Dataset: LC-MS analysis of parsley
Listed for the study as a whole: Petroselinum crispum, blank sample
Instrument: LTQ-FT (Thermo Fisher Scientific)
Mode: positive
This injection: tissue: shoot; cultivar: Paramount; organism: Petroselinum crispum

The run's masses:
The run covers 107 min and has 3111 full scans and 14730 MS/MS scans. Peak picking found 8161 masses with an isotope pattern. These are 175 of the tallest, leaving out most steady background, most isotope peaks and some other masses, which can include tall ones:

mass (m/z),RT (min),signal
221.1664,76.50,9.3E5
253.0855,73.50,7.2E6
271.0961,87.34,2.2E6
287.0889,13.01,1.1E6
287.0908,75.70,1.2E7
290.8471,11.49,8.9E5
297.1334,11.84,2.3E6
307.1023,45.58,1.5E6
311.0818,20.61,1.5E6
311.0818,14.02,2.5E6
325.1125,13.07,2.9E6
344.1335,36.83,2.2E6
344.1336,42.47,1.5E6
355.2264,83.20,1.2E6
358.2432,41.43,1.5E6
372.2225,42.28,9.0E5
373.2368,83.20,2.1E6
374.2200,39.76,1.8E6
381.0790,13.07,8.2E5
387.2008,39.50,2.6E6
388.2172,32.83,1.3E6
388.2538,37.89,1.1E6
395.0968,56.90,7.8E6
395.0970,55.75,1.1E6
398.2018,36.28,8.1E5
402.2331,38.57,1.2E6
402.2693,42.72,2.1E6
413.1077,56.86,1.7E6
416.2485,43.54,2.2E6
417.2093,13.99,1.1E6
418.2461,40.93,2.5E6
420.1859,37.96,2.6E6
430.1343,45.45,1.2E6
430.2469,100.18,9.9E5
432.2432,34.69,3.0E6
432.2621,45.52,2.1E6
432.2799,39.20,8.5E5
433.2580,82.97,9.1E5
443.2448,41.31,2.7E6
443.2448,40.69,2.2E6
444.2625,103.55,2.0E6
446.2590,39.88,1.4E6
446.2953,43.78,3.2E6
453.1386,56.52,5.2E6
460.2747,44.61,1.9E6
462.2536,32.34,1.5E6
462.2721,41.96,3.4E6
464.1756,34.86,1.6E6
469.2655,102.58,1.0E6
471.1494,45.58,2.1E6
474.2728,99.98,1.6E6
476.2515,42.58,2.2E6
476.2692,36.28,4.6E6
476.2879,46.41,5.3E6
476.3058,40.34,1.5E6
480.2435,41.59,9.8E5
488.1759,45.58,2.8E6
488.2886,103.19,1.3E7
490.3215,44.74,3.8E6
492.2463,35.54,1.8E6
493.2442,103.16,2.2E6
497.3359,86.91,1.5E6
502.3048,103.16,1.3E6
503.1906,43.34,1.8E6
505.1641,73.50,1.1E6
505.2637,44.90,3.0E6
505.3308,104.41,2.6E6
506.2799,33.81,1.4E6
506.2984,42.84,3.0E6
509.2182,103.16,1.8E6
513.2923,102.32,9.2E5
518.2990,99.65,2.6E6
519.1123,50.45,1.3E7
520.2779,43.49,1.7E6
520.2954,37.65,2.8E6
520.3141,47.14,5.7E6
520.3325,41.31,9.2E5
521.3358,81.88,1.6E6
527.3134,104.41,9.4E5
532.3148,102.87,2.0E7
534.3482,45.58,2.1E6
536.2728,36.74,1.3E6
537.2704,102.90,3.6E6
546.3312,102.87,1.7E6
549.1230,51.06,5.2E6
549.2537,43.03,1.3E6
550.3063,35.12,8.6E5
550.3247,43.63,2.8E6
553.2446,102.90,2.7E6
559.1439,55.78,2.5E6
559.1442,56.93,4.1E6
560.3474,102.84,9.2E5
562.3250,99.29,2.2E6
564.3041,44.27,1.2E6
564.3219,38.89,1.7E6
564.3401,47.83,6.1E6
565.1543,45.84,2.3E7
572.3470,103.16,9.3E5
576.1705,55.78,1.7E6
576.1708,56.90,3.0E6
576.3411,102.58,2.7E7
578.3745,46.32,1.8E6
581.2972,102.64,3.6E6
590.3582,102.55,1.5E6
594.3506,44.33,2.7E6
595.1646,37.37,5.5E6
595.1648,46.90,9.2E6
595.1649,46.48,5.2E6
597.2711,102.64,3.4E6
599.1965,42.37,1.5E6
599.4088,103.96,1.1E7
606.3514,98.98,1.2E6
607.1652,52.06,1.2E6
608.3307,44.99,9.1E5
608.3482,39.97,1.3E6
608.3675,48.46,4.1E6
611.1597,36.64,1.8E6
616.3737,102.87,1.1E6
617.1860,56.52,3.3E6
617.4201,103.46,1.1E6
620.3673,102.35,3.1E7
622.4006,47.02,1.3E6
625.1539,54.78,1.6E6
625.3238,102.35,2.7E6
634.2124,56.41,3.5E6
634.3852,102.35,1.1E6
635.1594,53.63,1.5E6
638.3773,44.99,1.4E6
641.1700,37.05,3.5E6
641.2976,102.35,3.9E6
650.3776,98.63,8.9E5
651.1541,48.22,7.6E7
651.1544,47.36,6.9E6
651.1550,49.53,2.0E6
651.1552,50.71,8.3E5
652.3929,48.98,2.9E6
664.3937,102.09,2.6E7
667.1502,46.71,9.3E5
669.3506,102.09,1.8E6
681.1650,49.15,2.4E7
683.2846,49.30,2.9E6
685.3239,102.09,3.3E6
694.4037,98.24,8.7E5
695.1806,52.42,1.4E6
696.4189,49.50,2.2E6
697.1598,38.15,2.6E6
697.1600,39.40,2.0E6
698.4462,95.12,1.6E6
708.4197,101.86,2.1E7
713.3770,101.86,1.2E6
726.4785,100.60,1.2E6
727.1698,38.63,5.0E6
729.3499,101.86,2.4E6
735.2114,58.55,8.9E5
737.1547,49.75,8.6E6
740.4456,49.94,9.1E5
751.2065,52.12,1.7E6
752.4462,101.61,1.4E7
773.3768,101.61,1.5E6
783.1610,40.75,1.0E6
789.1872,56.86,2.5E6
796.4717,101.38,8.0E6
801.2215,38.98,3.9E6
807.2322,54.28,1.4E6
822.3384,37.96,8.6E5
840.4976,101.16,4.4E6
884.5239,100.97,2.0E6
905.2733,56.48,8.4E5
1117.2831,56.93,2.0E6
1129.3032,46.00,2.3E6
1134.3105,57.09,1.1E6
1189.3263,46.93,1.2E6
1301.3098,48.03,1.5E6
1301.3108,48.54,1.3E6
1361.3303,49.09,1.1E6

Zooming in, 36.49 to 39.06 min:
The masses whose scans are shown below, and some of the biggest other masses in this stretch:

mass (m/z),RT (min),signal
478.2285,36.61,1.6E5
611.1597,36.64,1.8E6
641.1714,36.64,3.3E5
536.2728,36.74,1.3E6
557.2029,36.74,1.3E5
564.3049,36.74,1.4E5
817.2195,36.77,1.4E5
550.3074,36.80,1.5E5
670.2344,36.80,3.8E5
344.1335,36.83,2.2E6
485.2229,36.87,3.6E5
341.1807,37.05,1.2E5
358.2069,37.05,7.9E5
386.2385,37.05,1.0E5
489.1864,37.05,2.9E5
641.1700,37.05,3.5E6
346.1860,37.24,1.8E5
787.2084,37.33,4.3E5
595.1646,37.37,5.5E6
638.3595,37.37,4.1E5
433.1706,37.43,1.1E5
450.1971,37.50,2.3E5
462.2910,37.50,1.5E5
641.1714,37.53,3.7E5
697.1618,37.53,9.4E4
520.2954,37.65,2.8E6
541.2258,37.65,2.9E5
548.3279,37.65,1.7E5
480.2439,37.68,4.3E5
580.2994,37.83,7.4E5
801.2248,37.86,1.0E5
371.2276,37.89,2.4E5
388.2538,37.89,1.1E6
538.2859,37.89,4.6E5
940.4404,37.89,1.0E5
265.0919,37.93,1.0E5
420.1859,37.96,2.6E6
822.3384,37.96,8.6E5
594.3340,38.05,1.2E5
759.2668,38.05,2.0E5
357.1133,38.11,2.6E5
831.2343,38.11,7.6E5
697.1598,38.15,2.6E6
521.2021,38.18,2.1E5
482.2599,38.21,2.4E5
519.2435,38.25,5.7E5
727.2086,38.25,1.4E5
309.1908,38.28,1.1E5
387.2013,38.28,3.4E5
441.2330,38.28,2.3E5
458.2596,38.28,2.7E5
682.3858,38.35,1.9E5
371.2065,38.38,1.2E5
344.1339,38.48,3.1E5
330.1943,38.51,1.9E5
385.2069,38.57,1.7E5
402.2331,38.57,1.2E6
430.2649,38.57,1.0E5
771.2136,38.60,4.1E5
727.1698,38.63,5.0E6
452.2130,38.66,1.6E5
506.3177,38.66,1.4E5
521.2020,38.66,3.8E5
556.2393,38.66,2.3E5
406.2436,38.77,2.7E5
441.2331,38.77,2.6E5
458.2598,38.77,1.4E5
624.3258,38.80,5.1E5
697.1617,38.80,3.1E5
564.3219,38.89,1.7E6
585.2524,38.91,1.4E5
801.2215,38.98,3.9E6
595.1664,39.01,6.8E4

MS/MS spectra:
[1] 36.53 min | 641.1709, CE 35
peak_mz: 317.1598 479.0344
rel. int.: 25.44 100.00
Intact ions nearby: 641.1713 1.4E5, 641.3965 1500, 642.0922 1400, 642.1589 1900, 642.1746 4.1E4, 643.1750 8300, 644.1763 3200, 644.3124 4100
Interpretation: Ion formula probably C28H33O17+. A better scan would help confirm this.

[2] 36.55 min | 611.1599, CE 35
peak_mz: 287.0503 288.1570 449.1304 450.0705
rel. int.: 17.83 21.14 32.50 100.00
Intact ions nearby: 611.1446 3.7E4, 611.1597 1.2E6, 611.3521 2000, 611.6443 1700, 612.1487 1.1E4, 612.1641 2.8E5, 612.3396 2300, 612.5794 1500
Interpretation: Ion formula probably C27H31O16+. A better scan would help confirm this. Much of the strong signal is not assigned to this ion.

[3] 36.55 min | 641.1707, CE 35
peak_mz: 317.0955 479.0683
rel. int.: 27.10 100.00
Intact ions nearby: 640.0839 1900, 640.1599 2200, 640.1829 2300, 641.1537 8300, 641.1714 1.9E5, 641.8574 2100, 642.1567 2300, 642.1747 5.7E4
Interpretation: Ion formula probably C28H33O17+. A better scan would help confirm this.
Chance of each structure for C28H33O17 [M]+: Petunidin 3,5-O-diglucoside, COc1cc(-c2[o+]c3cc(O)cc(OC4OC(CO)C(O)C(O)C4O)c3cc2OC2OC(CO)C(O)C(O)C2O)cc(O)c1O 24%; COc1cc(-c2[o+]c3cc(OC4OC(CO)C(O)C(O)C4O)cc(O)c3cc2OC2OC(CO)C(O)C(O)C2O)cc(O)c1O 4%; other 72%
Peaks: 479.0683 C17H19O16+; 317.0955 C24H13O+

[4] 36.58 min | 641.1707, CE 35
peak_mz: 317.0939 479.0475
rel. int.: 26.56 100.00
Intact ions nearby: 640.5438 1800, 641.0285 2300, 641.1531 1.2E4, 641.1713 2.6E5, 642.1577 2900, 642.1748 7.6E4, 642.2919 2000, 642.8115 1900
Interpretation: Ion formula probably C28H33O17+. A better scan would help confirm this.
Chance of each structure for C28H33O17 [M]+: Petunidin 3,5-O-diglucoside, COc1cc(-c2[o+]c3cc(O)cc(OC4OC(CO)C(O)C(O)C4O)c3cc2OC2OC(CO)C(O)C(O)C2O)cc(O)c1O 18%; COc1cc(-c2[o+]c3cc(OC4OC(CO)C(O)C(O)C4O)cc(O)c3cc2OC2OC(CO)C(O)C(O)C2O)cc(O)c1O 3%; other 79%
Peaks: 479.0475 C20H15O14+

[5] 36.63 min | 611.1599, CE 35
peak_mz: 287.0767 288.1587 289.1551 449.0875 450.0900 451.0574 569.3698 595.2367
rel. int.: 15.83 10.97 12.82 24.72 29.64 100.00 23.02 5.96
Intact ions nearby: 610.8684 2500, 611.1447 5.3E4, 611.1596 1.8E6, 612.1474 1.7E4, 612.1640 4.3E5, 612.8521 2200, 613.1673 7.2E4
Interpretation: Ion formula probably C27H31O16+. A better scan would help confirm this. Much of the strong signal is not assigned to this ion.

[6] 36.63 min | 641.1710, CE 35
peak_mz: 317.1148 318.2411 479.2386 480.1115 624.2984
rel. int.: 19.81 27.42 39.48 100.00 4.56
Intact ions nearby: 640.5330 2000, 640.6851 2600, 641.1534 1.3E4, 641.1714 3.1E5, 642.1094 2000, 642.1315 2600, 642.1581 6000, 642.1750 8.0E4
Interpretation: Ion formula probably C28H33O17+. A better scan would help confirm this.
Chance of each structure for C28H33O17 [M]+: Petunidin 3,5-O-diglucoside, COc1cc(-c2[o+]c3cc(O)cc(OC4OC(CO)C(O)C(O)C4O)c3cc2OC2OC(CO)C(O)C(O)C2O)cc(O)c1O 10%; other 90%
Peaks: 480.1115 C18H24O15+•

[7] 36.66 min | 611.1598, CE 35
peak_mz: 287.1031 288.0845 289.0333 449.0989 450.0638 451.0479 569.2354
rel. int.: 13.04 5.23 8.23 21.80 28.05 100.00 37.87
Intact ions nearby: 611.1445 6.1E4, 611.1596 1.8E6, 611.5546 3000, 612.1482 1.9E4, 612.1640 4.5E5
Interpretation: Ion formula probably C27H31O16+. A better scan would help confirm this.

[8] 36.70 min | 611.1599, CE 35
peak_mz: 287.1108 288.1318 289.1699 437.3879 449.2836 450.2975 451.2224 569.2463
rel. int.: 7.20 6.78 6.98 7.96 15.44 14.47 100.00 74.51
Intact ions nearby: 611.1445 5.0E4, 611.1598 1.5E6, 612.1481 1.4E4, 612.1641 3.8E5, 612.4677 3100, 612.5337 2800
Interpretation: Ion formula probably C27H31O16+. A better scan would help confirm this. Much of the strong signal is not assigned to this ion.

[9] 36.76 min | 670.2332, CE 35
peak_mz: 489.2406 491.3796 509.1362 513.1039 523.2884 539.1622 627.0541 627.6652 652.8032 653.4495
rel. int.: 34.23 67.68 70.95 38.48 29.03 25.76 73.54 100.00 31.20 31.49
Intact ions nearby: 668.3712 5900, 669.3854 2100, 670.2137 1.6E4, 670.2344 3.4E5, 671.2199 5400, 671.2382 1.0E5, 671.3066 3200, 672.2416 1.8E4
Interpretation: Ion formula probably C30H40NO16+. Much of the strong signal is not assigned to this ion.

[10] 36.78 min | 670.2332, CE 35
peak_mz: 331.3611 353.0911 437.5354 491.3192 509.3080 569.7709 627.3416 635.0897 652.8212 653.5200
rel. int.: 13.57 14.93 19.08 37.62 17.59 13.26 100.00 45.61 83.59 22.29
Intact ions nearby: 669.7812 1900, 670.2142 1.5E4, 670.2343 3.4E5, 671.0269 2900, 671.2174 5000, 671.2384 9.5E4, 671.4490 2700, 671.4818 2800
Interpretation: Ion formula probably C30H40NO16+. Much of the strong signal is not assigned to this ion.

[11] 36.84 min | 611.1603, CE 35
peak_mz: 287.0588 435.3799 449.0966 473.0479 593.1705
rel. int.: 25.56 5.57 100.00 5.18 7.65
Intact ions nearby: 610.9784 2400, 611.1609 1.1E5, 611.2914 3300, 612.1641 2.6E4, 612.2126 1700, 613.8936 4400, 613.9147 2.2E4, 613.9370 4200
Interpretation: Ion formula probably C27H31O16+. A better scan would help confirm this.

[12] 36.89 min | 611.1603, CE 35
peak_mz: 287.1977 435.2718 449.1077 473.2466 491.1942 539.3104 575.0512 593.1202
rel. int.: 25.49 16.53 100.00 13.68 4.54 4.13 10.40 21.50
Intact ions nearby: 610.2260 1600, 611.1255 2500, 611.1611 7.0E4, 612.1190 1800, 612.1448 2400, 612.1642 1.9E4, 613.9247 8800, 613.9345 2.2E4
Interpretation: Ion formula probably C27H31O16+.
Peaks: 449.1077 C21H21O11+

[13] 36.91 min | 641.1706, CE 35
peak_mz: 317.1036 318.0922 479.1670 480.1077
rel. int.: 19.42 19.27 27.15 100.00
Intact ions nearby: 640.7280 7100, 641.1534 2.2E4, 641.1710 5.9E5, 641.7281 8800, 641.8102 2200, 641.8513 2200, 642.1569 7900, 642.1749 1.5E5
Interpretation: Ion formula probably C28H33O17+. A better scan would help confirm this.

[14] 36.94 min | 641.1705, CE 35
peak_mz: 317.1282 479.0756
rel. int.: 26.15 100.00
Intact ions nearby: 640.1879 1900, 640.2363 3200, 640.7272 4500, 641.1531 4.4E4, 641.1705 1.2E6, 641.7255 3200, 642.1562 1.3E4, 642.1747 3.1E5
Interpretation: Ion formula probably C28H33O17+. A better scan would help confirm this. Much of the strong signal is not assigned to this ion.

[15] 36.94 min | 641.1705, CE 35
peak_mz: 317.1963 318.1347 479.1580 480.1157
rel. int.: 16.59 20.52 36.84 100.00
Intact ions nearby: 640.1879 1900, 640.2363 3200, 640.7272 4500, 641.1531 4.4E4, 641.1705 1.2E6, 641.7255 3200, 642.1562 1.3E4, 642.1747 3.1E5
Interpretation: Ion formula probably C28H33O17+. A better scan would help confirm this.

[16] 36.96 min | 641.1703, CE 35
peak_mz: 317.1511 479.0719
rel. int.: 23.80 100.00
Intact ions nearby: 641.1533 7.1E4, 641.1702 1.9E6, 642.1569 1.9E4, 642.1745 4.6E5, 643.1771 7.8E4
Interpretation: Ion formula probably C28H33O17+. A better scan would help confirm this. Much of the strong signal is not assigned to this ion.

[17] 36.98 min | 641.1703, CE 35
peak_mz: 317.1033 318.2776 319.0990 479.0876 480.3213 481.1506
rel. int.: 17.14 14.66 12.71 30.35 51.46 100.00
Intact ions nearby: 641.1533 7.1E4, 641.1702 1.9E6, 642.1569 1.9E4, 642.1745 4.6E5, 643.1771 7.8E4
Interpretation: Ion formula probably C28H33O17+. A better scan would help confirm this.
Chance of each structure: Petunidin 3,5-O-diglucoside, COc1cc(-c2[o+]c3cc(O)cc(OC4OC(CO)C(O)C(O)C4O)c3cc2OC2OC(CO)C(O)C(O)C2O)cc(O)c1O as [M]+ 7%; COc1cc(-c2oc3cc(O)cc(O)c3c(=O)c2OC2OC(CO)C(O)C(O)C2O)ccc1OC1OC(O)C(O)C(O)C1CO as [M+H]+ 4%; other 89%
Peaks: 481.1506 C26H25O9+; 317.1033 C17H17O6+

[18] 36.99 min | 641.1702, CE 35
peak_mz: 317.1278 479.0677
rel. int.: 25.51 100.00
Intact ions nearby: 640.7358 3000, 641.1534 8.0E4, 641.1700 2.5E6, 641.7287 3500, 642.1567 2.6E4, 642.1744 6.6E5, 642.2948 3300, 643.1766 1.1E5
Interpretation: Ion formula probably C28H33O17+. A better scan would help confirm this.
Chance of each structure: Petunidin 3,5-O-diglucoside, COc1cc(-c2[o+]c3cc(O)cc(OC4OC(CO)C(O)C(O)C4O)c3cc2OC2OC(CO)C(O)C(O)C2O)cc(O)c1O as [M]+ 7%; COc1cc(-c2oc3cc(O)cc(O)c3c(=O)c2OC2OC(CO)C(O)C(O)C2O)ccc1OC1OC(O)C(O)C(O)C1CO as [M+H]+ 4%; other 89%
Peaks: 479.0677 C17H19O16+

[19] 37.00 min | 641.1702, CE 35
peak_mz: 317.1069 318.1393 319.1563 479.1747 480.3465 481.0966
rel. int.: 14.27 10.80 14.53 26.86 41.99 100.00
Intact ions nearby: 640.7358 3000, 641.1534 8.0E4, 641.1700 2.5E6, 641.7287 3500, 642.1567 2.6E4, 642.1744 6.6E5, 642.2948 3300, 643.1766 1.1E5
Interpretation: Ion formula probably C28H33O17+. A better scan would help confirm this.
Chance of each structure: Petunidin 3,5-O-diglucoside, COc1cc(-c2[o+]c3cc(O)cc(OC4OC(CO)C(O)C(O)C4O)c3cc2OC2OC(CO)C(O)C(O)C2O)cc(O)c1O as [M]+ 7%; COc1cc(-c2oc3cc(O)cc(O)c3c(=O)c2OC2OC(CO)C(O)C(O)C2O)ccc1OC1OC(O)C(O)C(O)C1CO as [M+H]+ 4%; other 89%
Peaks: 481.0966 C21H21O13+; 318.1393 C25H18+•; 317.1069 C10H21O11+

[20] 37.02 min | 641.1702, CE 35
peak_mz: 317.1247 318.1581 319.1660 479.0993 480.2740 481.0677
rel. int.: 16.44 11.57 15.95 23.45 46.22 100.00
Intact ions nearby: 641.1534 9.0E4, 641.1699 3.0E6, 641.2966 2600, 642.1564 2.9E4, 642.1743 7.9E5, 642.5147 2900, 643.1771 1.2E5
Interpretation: Ion formula probably C28H33O17+. A better scan would help confirm this. Much of the strong signal is not assigned to this ion.

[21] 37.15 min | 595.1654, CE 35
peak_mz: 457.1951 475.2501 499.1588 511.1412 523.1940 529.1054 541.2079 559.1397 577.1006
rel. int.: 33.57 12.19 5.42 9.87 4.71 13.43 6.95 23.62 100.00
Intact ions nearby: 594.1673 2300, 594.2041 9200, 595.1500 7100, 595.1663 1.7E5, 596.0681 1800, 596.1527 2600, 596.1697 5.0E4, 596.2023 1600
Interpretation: Ion formula probably C27H31O15+. A better scan would help confirm this. Much of the strong signal is not assigned to this ion.

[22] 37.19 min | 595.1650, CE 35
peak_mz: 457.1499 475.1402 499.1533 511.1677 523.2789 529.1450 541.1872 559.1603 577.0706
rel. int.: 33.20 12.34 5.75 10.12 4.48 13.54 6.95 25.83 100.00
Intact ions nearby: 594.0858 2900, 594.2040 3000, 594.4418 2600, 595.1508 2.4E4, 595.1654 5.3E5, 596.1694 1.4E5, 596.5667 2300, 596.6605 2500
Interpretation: Ion formula probably C27H31O15+. A better scan would help confirm this. Much of the strong signal is not assigned to this ion.

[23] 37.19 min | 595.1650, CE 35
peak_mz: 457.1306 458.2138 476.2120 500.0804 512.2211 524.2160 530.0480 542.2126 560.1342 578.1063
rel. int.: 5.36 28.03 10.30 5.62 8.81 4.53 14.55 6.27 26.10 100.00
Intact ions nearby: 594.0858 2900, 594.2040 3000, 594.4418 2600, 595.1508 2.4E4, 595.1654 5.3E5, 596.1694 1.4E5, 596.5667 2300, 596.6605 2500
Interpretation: Ion formula probably C27H31O15+. A better scan would help confirm this. Much of the strong signal is not assigned to this ion.

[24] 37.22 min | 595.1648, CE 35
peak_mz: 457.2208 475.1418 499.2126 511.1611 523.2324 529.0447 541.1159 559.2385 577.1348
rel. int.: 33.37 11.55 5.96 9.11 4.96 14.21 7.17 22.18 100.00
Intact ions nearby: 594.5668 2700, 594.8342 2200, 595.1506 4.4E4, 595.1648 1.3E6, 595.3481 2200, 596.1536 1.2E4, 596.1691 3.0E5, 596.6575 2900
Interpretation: Ion formula probably C27H31O15+. A better scan would help confirm this. Much of the strong signal is not assigned to this ion.

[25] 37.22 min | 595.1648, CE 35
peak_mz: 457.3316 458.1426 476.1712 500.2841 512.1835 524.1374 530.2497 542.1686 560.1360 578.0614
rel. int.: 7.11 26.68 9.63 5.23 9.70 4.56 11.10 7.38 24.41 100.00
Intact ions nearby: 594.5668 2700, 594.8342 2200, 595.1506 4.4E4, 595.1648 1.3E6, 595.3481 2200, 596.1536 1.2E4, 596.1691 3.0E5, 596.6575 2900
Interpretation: Ion formula probably C27H31O15+. A better scan would help confirm this. Much of the strong signal is not assigned to this ion.

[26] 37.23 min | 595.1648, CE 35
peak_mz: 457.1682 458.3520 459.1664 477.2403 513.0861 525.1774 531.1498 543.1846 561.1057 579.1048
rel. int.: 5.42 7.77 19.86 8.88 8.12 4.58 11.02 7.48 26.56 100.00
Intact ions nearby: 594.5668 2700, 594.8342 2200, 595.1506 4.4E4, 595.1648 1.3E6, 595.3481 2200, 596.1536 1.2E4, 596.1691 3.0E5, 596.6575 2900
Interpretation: Ion formula probably C27H31O15+. A better scan would help confirm this. Much of the strong signal is not assigned to this ion.

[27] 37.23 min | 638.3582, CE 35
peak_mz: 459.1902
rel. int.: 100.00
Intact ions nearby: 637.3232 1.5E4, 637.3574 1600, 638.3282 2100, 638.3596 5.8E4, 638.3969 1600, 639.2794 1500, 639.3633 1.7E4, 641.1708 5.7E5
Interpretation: Ranked ion formulas (unconfirmed): C39H48N3O5+, score 0.14.

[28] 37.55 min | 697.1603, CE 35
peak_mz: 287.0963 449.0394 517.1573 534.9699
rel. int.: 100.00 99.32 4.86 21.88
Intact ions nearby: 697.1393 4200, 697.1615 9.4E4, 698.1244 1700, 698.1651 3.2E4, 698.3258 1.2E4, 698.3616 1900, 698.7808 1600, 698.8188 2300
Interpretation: Ion formula probably C30H33O19+. A better scan would help confirm this.
Peaks: 517.1573 C22H29O14+; 449.0394 C12H17O18+; 287.0963 C9H19O10+

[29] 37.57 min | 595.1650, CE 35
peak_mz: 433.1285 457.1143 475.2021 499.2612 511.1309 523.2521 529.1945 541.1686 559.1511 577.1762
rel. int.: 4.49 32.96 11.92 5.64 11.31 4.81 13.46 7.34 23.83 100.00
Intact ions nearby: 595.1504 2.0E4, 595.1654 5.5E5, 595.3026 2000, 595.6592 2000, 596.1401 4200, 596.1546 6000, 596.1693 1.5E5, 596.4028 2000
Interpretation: Ion formula probably C27H31O15+. A better scan would help confirm this. Much of the strong signal is not assigned to this ion.

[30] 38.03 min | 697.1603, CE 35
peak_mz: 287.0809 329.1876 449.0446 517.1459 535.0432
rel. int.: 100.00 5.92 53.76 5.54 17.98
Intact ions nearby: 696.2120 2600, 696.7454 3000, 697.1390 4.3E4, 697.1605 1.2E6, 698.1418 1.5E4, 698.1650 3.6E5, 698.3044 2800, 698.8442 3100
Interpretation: Ranked ion formulas (unconfirmed): C24H34N4O18P+, score 0.20.

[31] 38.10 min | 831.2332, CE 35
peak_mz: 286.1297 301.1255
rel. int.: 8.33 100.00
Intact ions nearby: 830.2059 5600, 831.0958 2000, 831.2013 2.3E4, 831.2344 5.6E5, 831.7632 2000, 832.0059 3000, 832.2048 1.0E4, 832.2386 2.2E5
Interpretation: Ion formula probably C39H43O20+. A better scan would help confirm this.

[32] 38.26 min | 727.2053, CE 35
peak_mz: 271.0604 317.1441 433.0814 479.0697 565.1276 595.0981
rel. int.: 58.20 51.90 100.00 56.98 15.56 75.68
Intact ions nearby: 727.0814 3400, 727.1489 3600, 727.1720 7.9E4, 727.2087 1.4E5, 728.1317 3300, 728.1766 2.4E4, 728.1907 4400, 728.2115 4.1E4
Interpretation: Ranked ion formulas (unconfirmed): C24H43N2O21S+, score 0.27.

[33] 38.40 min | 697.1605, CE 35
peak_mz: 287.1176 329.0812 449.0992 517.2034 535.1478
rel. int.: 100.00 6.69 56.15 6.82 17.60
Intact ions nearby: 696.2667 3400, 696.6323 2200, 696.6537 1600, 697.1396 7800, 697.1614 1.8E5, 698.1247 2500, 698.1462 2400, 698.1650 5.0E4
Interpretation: Ranked ion formulas (unconfirmed): C24H34N4O18P+, score 0.12.

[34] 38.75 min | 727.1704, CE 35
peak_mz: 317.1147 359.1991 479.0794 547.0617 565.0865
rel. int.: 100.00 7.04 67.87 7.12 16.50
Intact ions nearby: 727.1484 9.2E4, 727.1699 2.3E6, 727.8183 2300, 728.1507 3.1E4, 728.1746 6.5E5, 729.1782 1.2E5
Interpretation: Ranked ion formulas (unconfirmed): C25H36N4O19P+, score 0.32.

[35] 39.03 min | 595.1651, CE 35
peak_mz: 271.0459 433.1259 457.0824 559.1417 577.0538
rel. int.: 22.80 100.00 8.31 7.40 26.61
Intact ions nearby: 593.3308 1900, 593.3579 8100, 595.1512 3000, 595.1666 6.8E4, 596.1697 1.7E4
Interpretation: Ion formula probably C27H31O15+. A better scan would help confirm this.

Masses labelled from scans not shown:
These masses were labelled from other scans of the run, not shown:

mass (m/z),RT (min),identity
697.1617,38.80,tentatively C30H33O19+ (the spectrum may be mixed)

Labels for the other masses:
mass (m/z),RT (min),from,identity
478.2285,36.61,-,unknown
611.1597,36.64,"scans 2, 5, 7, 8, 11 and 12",tentatively C27H31O16+ (the spectrum may be mixed)
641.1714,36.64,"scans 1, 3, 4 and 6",tentatively C28H33O17+
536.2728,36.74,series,"probably a PEG-type polymer or detergent, in a series with steps of C2H4O"
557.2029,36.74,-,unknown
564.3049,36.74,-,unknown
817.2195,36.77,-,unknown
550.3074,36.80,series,"probably a PEG-type polymer or detergent, in a series with steps of C2H4O"
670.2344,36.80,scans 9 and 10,tentatively C30H40NO16+ (the spectrum may be mixed)
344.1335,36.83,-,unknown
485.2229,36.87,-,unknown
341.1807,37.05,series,"probably a PEG-type polymer or detergent, in a series with steps of C2H4O"
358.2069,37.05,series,"probably a PEG-type polymer or detergent, in a series with steps of C2H4O"
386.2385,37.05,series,"probably a PEG-type polymer or detergent, in a series with steps of C2H4O"
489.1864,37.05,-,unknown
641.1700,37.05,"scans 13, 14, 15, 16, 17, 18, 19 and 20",tentatively C28H33O17+
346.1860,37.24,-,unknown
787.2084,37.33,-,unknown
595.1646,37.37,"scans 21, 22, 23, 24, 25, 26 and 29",tentatively C27H31O15+ (the spectrum may be mixed)
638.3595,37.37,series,"probably a PEG-type polymer or detergent, in a series with steps of C2H4O"
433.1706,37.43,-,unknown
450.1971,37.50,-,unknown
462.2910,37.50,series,"probably a PEG-type polymer or detergent, in a series with steps of C2H4O"
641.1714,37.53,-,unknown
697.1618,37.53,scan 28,tentatively C30H33O19+
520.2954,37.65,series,"probably a PEG-type polymer or detergent, in a series with steps of C2H4O"
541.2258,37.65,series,"probably a PEG-type polymer or detergent, in a series with steps of C2H4O"
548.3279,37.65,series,"probably a PEG-type polymer or detergent, in a series with steps of C2H4O"
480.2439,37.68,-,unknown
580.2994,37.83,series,"probably a PEG-type polymer or detergent, in a series with steps of C2H4O"
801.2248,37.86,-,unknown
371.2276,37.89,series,"probably a PEG-type polymer or detergent, in a series with steps of C2H4O"
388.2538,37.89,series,"probably a PEG-type polymer or detergent, in a series with steps of C2H4O"
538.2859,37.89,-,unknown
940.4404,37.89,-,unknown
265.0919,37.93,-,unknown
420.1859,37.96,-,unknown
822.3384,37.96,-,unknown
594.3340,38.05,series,"probably a PEG-type polymer or detergent, in a series with steps of C2H4O"
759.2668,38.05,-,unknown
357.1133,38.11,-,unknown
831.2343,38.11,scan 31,tentatively C39H43O20+
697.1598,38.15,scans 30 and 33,unknown
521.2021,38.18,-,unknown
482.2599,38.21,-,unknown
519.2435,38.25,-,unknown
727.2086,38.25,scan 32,unknown
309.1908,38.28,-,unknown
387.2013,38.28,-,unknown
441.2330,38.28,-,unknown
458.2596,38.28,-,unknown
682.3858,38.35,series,"probably a PEG-type polymer or detergent, in a series with steps of C2H4O"
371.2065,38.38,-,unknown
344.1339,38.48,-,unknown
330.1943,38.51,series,"probably a PEG-type polymer or detergent, in a series with steps of C2H4O"
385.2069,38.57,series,"probably a PEG-type polymer or detergent, in a series with steps of C2H4O"
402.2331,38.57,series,"probably a PEG-type polymer or detergent, in a series with steps of C2H4O"
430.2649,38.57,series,"probably a PEG-type polymer or detergent, in a series with steps of C2H4O"
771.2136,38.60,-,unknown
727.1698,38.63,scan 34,unknown
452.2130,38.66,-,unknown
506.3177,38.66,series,"probably a PEG-type polymer or detergent, in a series with steps of C2H4O"
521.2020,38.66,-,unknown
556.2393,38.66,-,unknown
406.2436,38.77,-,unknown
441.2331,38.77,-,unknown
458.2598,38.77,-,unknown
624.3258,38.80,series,"probably a PEG-type polymer or detergent, in a series with steps of C2H4O"
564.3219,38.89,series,"probably a PEG-type polymer or detergent, in a series with steps of C2H4O"
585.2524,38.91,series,"probably a PEG-type polymer or detergent, in a series with steps of C2H4O"
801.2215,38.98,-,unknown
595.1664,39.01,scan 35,tentatively C27H31O15+